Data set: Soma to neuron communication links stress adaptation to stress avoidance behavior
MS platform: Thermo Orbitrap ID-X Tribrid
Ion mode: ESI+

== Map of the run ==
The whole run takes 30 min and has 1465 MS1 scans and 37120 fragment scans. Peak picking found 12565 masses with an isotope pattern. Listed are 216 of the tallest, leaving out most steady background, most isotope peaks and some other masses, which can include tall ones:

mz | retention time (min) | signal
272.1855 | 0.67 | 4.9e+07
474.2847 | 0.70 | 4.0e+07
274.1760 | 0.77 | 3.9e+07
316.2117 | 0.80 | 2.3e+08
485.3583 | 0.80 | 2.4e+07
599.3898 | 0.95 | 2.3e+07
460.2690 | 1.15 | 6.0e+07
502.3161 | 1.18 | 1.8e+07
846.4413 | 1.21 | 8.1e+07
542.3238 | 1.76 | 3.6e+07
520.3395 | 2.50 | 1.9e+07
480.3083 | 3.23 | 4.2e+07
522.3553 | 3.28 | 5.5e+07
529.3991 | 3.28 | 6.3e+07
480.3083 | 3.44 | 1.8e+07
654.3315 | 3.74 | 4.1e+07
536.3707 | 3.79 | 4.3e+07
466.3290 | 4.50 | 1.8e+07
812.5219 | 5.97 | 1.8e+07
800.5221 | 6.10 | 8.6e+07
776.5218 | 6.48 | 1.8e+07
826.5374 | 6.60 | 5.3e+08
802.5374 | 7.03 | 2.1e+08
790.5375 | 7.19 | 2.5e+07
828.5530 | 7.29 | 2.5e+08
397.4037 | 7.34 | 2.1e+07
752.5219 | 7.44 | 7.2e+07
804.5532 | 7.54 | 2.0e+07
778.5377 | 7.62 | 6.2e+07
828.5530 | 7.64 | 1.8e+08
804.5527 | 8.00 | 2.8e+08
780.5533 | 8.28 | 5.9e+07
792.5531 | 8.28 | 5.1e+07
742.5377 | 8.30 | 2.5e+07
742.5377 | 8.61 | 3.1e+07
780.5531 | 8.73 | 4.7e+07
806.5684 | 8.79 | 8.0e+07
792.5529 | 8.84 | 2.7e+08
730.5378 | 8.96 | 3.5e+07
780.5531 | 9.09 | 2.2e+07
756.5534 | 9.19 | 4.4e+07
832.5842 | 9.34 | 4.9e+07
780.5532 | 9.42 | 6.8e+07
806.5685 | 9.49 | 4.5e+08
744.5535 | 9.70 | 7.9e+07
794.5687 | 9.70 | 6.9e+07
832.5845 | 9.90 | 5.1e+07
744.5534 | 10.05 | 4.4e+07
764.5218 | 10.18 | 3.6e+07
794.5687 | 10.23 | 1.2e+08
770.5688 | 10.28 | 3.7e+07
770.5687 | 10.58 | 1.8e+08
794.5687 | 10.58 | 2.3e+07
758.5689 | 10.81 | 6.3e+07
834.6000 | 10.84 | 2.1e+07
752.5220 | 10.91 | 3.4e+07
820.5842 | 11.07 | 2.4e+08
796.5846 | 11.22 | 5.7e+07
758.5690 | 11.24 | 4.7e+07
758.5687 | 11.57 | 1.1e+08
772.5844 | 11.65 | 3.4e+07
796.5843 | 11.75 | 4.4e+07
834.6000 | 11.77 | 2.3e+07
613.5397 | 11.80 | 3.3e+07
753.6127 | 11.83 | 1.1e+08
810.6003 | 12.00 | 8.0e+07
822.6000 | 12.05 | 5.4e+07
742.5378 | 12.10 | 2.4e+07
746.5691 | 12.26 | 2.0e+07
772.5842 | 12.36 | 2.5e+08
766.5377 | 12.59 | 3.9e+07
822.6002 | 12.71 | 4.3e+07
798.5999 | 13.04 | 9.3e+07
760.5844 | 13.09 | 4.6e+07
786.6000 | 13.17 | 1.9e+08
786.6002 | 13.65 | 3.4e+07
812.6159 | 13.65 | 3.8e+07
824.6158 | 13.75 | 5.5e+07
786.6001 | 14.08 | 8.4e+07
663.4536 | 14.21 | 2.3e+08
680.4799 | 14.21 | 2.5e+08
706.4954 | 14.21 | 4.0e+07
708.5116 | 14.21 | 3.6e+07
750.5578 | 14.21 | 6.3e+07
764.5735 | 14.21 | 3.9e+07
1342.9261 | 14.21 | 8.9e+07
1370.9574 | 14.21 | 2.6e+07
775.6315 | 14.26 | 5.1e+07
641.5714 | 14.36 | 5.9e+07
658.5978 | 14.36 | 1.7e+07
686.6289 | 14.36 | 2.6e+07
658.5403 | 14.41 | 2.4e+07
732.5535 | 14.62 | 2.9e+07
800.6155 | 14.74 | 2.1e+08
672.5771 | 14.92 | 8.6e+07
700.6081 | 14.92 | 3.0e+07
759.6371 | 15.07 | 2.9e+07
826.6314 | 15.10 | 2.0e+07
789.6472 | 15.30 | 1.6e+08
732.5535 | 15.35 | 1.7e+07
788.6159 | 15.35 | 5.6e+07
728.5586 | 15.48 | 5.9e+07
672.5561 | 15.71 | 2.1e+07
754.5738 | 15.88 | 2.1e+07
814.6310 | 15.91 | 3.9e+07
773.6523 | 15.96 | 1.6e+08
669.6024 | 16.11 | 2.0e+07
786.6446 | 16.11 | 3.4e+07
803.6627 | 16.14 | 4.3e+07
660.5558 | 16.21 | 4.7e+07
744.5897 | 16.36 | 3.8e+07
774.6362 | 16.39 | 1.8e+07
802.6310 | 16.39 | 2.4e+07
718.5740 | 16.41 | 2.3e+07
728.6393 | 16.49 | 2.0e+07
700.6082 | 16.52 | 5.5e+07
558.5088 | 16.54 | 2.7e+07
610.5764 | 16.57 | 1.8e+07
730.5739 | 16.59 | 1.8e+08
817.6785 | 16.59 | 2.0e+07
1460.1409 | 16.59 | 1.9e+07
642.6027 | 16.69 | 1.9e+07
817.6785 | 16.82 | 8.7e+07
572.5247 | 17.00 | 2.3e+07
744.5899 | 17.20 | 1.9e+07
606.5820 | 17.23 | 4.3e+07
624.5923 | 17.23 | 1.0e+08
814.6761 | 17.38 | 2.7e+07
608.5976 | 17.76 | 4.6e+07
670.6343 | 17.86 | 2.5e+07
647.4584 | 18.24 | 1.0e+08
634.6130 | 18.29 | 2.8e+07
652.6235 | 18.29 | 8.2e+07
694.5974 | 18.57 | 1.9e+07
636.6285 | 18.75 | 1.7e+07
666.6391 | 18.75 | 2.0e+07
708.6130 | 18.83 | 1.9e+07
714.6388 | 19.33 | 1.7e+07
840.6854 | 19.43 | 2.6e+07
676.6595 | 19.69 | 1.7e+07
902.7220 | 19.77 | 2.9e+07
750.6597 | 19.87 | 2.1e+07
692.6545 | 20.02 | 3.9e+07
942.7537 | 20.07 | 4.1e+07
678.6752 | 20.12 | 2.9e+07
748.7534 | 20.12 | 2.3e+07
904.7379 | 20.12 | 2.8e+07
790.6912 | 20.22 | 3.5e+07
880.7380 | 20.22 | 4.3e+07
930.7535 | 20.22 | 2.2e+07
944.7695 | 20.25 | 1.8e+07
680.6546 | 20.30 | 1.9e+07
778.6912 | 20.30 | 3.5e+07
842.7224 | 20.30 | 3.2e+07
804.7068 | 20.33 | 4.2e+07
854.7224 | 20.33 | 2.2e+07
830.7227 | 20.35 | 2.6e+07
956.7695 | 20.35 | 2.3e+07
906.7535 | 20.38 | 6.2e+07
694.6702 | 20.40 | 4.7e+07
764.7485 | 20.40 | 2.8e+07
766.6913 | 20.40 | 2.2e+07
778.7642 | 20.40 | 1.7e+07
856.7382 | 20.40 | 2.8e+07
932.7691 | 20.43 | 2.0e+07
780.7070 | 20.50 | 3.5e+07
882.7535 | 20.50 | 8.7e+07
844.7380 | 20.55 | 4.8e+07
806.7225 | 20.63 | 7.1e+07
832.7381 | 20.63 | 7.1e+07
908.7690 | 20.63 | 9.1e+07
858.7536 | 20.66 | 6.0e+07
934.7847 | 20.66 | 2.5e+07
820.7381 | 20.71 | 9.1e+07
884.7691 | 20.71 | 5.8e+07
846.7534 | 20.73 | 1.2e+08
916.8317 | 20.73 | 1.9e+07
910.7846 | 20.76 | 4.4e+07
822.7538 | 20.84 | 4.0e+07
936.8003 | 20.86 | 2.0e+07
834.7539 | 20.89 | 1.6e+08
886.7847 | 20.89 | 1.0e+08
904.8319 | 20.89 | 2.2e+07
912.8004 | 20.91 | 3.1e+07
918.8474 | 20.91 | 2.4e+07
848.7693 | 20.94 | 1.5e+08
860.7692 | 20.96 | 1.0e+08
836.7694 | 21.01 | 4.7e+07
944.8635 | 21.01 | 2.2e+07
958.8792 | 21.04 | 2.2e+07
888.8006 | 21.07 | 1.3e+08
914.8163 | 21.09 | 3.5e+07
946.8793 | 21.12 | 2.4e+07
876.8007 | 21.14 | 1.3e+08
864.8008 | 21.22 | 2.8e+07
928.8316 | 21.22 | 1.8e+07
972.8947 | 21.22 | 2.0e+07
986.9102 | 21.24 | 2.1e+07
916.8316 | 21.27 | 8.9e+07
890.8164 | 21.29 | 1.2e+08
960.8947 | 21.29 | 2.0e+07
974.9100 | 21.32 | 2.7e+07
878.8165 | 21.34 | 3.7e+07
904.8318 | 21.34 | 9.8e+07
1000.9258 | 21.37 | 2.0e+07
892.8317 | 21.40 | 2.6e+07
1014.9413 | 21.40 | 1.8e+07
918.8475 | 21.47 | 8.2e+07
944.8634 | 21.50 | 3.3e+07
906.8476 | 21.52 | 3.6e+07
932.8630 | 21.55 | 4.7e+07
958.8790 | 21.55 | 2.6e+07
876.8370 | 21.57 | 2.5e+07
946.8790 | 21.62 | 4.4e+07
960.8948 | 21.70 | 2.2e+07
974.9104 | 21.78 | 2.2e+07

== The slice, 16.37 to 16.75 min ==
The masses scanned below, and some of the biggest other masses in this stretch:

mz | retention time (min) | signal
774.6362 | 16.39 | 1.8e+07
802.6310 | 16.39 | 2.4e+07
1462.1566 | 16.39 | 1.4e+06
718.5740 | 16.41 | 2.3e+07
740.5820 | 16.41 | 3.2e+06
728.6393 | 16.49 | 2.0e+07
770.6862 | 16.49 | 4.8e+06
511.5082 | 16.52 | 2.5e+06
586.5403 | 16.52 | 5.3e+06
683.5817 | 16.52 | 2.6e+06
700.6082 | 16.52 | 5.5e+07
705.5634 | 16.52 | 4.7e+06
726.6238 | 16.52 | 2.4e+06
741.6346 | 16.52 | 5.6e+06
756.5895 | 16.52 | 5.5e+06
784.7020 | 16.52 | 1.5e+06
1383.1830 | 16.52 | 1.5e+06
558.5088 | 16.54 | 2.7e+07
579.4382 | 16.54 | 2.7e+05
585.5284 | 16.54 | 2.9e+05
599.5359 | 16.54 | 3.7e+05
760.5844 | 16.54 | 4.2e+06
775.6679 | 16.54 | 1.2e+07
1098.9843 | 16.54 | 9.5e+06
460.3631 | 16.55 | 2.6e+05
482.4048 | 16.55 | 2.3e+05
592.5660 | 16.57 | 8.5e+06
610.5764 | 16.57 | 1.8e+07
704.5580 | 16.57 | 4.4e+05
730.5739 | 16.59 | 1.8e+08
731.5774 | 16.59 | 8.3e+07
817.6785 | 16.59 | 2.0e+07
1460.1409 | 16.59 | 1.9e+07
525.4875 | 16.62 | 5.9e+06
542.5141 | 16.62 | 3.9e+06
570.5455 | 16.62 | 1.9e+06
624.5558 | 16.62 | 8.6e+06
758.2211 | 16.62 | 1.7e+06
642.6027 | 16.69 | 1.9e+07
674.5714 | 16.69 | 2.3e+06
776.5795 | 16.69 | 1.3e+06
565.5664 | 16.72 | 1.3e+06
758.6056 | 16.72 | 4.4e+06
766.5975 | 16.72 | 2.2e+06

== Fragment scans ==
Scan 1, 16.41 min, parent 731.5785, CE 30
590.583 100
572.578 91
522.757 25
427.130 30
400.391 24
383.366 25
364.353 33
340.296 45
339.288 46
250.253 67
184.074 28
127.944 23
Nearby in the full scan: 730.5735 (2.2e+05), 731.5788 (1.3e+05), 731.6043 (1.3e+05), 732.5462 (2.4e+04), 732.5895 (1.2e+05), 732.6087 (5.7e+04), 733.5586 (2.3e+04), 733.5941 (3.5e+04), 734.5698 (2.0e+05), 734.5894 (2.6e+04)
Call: Composition C41H81NO7P+; not identified further. What was isolated is the M+1 isotope of that ion. The spectrum may be mixed.

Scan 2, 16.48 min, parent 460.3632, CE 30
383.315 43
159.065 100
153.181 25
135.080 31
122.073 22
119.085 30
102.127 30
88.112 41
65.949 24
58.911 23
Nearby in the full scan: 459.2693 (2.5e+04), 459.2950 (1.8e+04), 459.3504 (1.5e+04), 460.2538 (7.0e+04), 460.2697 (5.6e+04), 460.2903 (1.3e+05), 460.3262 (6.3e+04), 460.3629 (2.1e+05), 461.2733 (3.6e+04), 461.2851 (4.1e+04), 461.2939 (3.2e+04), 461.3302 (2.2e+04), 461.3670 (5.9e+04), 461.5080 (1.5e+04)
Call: Composition C25H50NO6+; not identified further. Confidence 0.96.
Assigned peaks:
  119.085 C9H11+
  122.073 C8H10O+•
  135.080 C9H11O+
  159.065 C7H11O4+
  383.315 C23H43O4+ (C2H7NO2 lost)

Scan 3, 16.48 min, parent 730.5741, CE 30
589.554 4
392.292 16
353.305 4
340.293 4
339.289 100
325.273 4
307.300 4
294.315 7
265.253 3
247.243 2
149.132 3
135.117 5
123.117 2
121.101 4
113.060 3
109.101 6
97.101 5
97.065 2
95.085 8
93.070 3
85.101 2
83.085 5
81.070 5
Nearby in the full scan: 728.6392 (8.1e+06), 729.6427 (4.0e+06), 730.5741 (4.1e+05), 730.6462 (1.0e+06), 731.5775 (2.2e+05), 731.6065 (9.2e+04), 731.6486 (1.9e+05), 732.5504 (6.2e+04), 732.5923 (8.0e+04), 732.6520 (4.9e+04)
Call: Composition C41H81NO7P+; not identified further. Confidence 0.99.
Assigned peaks:
  81.070 C6H9+
  83.085 C6H11+
  95.085 C7H11+
  97.101 C7H13+
  109.101 C8H13+
  121.101 C9H13+
  135.117 C10H15+
  294.315 C20H40N+
  339.289 C21H39O3+
  392.292 C20H43NO4P+
  589.554 C39H73O3+ (C2H8NO4P lost)

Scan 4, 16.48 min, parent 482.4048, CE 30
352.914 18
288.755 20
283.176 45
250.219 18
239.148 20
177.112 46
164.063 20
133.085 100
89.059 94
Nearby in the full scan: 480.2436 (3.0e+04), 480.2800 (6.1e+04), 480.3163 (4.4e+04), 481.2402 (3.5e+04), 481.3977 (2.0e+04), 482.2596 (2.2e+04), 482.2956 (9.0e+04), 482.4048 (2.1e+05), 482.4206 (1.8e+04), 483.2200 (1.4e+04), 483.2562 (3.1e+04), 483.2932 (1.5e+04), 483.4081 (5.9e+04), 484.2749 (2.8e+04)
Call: Ion C25H56NO7+, likely [M+NH4]+ of C25H52O7; structure open. Confidence 0.90. Class: Organooxygen compounds.
Ranked candidates for C25H52O7 [M+NH4]+:
  CCCCCCCCCCCCCOCCOCCOCCOCCOCCOCCO (28%)
  CCCCCCCCCCCC(C)OCCOCCOCCOCCOCCOCCO (in silico) (6%)
  something else (66%)
Assigned peaks:
  239.148 C10H23O6+

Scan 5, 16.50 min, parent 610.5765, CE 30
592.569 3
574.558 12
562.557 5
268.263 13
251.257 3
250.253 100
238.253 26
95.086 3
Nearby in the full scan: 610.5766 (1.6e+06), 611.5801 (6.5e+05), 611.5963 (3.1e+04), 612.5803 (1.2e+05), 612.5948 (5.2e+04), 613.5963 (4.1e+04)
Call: [M+H]+ of Cer 38:1;O3, C38H75NO4. Confidence 0.94.
Assigned peaks:
  238.253 C16H32N+
  250.253 C17H32N+
  268.263 C17H34NO+

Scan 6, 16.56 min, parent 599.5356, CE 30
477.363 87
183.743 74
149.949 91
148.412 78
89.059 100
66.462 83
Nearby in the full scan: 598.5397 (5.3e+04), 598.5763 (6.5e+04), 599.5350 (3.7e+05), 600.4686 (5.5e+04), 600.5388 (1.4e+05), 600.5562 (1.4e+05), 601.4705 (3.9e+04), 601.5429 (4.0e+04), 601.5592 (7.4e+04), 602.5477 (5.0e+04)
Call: Best ion formula, uncertain: C35H71N2O5+. Another ion of the same compound would help confirm this. Some main peaks are unassigned, so the spectrum may be mixed.

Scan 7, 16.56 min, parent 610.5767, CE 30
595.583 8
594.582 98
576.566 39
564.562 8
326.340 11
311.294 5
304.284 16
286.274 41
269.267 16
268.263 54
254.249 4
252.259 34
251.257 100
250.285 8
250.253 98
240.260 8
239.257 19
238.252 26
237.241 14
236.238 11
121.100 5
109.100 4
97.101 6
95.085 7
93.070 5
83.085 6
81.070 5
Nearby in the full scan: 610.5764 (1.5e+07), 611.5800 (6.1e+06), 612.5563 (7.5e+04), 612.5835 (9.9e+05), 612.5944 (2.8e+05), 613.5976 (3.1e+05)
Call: Composition C38H76NO4+; not identified further.

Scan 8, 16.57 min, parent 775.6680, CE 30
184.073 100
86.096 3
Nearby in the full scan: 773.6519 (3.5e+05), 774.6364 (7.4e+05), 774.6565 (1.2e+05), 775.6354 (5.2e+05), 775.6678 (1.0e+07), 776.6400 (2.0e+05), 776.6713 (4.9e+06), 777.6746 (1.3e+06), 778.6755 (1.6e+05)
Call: Ion C44H92N2O6P+, likely [M+H]+ of C44H91N2O6P; structure open. Confidence 0.99.
Assigned peaks:
  184.073 C5H15NO4P+

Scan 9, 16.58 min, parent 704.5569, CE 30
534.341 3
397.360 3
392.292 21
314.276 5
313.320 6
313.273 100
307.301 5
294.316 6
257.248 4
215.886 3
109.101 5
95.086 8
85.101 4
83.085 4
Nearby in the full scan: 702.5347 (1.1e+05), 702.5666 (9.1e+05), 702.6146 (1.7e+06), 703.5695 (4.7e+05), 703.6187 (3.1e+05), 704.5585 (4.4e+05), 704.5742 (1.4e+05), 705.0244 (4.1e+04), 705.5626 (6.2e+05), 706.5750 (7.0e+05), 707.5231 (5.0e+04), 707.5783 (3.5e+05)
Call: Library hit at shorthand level: PE O-34:1 | C39H78NO7P | [M+H]+. (ether phosphatidylethanolamine).
Assigned peaks:
  95.086 C7H11+
  109.101 C8H13+
  313.273 C19H37O3+
  392.292 C20H43NO4P+

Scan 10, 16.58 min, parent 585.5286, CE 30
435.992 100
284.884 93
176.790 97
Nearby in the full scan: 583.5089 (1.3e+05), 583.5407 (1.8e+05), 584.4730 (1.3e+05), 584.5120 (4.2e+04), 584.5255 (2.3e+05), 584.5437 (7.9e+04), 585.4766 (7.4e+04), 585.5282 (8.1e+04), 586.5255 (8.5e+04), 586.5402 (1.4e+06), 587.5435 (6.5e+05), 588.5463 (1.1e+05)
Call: Best ion formula, uncertain: C35H70NO5+. What was isolated is the M+1 isotope of that ion.

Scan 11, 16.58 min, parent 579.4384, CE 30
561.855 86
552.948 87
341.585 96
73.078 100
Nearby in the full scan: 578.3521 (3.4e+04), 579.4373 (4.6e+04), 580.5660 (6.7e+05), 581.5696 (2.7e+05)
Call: Composition C33H64KO5+; not identified further. Another ion of the same compound would help confirm this. Some main peaks are unassigned, so the spectrum may be mixed.

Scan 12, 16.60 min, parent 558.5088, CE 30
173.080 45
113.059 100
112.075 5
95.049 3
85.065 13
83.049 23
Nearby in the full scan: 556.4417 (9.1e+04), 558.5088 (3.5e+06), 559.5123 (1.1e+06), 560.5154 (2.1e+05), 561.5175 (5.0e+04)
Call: Ion C33H68NO5+, likely [M+NH4]+ of C33H64O5; structure open. Confidence 0.79.
Assigned peaks:
  83.049 C5H7O+
  85.065 C5H9O+
  113.059 C6H9O2+
  173.080 C8H13O4+

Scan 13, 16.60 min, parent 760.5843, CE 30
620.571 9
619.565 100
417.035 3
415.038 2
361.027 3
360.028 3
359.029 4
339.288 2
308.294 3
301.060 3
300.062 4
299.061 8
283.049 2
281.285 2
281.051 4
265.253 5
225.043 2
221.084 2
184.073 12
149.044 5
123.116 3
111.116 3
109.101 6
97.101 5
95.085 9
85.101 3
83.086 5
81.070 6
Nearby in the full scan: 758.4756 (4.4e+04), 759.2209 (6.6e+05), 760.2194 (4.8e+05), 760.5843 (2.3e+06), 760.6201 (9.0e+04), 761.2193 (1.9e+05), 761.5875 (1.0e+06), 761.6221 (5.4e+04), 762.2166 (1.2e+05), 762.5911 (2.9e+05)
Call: Composition C42H83NO8P+; not identified further. Confidence 0.99. Class: Glycerophospholipids.
Assigned peaks:
  81.070 C6H9+
  83.086 C6H11+
  95.085 C7H11+
  97.101 C7H13+
  109.101 C8H13+
  149.044 C5H9O5+
  184.073 C5H15NO4P+
  619.565 C40H75O4+ (C2H8NO4P lost)

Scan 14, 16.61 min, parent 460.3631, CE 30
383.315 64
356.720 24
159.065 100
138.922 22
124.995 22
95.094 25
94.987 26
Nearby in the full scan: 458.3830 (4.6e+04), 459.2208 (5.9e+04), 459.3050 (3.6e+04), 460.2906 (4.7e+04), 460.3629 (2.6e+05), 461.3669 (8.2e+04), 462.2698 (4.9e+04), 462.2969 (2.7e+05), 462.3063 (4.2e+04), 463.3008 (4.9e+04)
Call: Best ion formula, uncertain: C25H50NO6+. Confidence 0.74.
Assigned peaks:
  159.065 C7H11O4+
  383.315 C23H43O4+ (C2H7NO2 lost)

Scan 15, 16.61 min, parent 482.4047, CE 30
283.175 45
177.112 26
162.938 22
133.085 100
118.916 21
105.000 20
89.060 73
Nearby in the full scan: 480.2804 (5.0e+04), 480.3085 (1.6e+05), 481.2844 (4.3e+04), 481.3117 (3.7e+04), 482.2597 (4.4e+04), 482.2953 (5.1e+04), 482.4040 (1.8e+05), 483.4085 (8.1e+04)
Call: Ion C25H56NO7+, likely [M+NH4]+ of C25H52O7; structure open. Confidence 0.91. Class: Organooxygen compounds.
Ranked candidates for C25H52O7 [M+NH4]+:
  CCCCCCCCCCCCCOCCOCCOCCOCCOCCOCCO (28%)
  CCCCCCCCCCCC(C)OCCOCCOCCOCCOCCOCCO (in silico) (6%)
  something else (66%)
Assigned peaks:
  283.175 C12H27O7+ (C13H29N lost)

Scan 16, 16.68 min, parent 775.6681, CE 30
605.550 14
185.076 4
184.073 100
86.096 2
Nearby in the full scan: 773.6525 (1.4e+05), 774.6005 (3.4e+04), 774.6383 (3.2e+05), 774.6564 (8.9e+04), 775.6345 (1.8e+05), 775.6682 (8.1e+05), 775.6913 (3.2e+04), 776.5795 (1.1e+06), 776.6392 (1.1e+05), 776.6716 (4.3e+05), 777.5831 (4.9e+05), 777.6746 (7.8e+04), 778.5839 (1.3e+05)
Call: Level 3: SM 39:0;O2 | C44H91N2O6P | [M+H]+. Only the total of carbons and double bonds is known.
Assigned peaks:
  184.073 C5H15NO4P+

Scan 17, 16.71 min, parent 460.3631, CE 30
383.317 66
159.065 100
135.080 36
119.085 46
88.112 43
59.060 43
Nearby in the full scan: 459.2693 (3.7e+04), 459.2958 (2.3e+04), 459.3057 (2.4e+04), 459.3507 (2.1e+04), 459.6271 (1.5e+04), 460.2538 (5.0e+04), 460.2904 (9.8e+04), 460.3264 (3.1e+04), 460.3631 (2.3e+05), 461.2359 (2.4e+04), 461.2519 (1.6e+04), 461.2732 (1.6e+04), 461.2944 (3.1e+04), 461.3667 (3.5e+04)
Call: Composition C25H50NO6+; not identified further. Confidence 0.96.
Assigned peaks:
  119.085 C9H11+
  135.080 C9H11O+
  159.065 C7H11O4+

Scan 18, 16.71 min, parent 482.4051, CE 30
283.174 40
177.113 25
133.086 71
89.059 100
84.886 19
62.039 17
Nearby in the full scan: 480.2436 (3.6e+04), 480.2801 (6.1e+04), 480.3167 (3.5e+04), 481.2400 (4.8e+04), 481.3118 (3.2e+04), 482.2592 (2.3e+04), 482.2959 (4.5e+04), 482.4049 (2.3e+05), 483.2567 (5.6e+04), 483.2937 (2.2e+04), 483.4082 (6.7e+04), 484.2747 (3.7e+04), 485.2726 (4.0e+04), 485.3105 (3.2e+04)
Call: Ion C25H56NO7+, likely [M+NH4]+ of C25H52O7; structure open. Confidence 0.92.
Ranked candidates for C25H52O7 [M+NH4]+:
  CCCCCCCCCCCCCOCCOCCOCCOCCOCCOCCO (28%)
  CCCCCCCCCCCC(C)OCCOCCOCCOCCOCCOCCO (in silico) (6%)
  something else (66%)
Assigned peaks:
  283.174 C12H27O7+ (C13H29N lost)

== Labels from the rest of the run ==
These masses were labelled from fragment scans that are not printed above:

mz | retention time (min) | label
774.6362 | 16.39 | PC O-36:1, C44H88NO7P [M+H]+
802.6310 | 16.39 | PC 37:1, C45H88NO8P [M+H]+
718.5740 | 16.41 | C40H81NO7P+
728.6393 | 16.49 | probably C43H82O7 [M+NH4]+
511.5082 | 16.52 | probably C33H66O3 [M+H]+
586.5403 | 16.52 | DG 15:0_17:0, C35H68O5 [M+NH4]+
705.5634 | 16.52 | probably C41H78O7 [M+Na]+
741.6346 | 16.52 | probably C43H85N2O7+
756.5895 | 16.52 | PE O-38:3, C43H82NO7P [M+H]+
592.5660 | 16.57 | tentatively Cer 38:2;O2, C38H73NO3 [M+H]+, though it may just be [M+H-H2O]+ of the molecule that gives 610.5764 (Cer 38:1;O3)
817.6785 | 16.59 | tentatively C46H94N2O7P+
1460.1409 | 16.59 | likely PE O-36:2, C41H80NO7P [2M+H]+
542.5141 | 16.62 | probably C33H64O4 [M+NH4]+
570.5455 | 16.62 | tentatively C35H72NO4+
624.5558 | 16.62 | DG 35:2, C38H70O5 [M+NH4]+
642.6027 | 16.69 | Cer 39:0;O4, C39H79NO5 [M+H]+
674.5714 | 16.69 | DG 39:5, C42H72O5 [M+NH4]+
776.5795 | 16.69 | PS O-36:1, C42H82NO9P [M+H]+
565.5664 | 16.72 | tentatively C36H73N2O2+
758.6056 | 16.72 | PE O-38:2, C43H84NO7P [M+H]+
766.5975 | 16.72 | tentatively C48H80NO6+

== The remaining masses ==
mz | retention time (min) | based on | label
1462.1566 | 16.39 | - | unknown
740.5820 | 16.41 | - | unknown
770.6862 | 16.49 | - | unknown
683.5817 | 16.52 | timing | probably [M+H]+ of the molecule that gives 705.5634 (C41H78O7)
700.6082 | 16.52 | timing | probably [M+NH4]+ of the molecule that gives 705.5634 (C41H78O7)
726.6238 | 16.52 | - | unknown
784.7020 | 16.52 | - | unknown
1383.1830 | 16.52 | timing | probably [2M+NH4]+ of the molecule that gives 705.5634 (C41H78O7)
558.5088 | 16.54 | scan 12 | probably C33H64O5 [M+NH4]+
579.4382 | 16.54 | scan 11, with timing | probably [M+K]+ of the molecule that gives 558.5088 (C33H64O5)
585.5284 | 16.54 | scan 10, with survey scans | probably an isotope peak of 584.5247
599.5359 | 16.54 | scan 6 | tentatively C35H71N2O5+ (the spectrum may be mixed)
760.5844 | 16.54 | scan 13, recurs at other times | C42H83NO8P+ (perhaps background, or a peak's tail)
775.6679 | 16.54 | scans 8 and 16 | SM 39:0;O2, C44H91N2O6P [M+H]+
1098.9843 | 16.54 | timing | probably [2M+NH4]+ of the molecule that gives 558.5088 (C33H64O5)
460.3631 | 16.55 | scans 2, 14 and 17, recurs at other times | C25H50NO6+ (perhaps background, or a peak's tail)
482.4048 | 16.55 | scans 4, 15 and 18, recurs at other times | probably C25H52O7 [M+NH4]+ (perhaps background, or a peak's tail)
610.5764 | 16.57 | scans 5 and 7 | Cer 38:1;O3, C38H75NO4 [M+H]+
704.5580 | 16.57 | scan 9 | putatively PE O-34:1, C39H78NO7P [M+H]+
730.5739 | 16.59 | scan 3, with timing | probably [M+H]+ of the molecule that gives 1460.1409 (likely PE O-36:2)
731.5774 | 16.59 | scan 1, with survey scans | probably an isotope peak of 730.5739
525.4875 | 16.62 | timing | probably [M+H]+ of the molecule that gives 542.5141 (C33H64O4)
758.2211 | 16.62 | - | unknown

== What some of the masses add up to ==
- At 16.52 min, 4 masses probably come from one molecule, C41H78O7: 705.5634 [M+Na]+, 683.5817 [M+H]+, 700.6082 [M+NH4]+ and 1383.1830 [2M+NH4]+.
- At 16.54 min, 3 masses probably come from one molecule, C33H64O5: 558.5088 [M+NH4]+, 579.4382 [M+K]+ and 1098.9843 [2M+NH4]+.
- At 16.59 min, 2 masses probably come from one molecule, likely PE O-36:2 (C41H80NO7P): 1460.1409 [2M+H]+ and 730.5739 [M+H]+.
- At 16.62 min, 2 masses probably come from one molecule, C33H64O4: 542.5141 [M+NH4]+ and 525.4875 [M+H]+.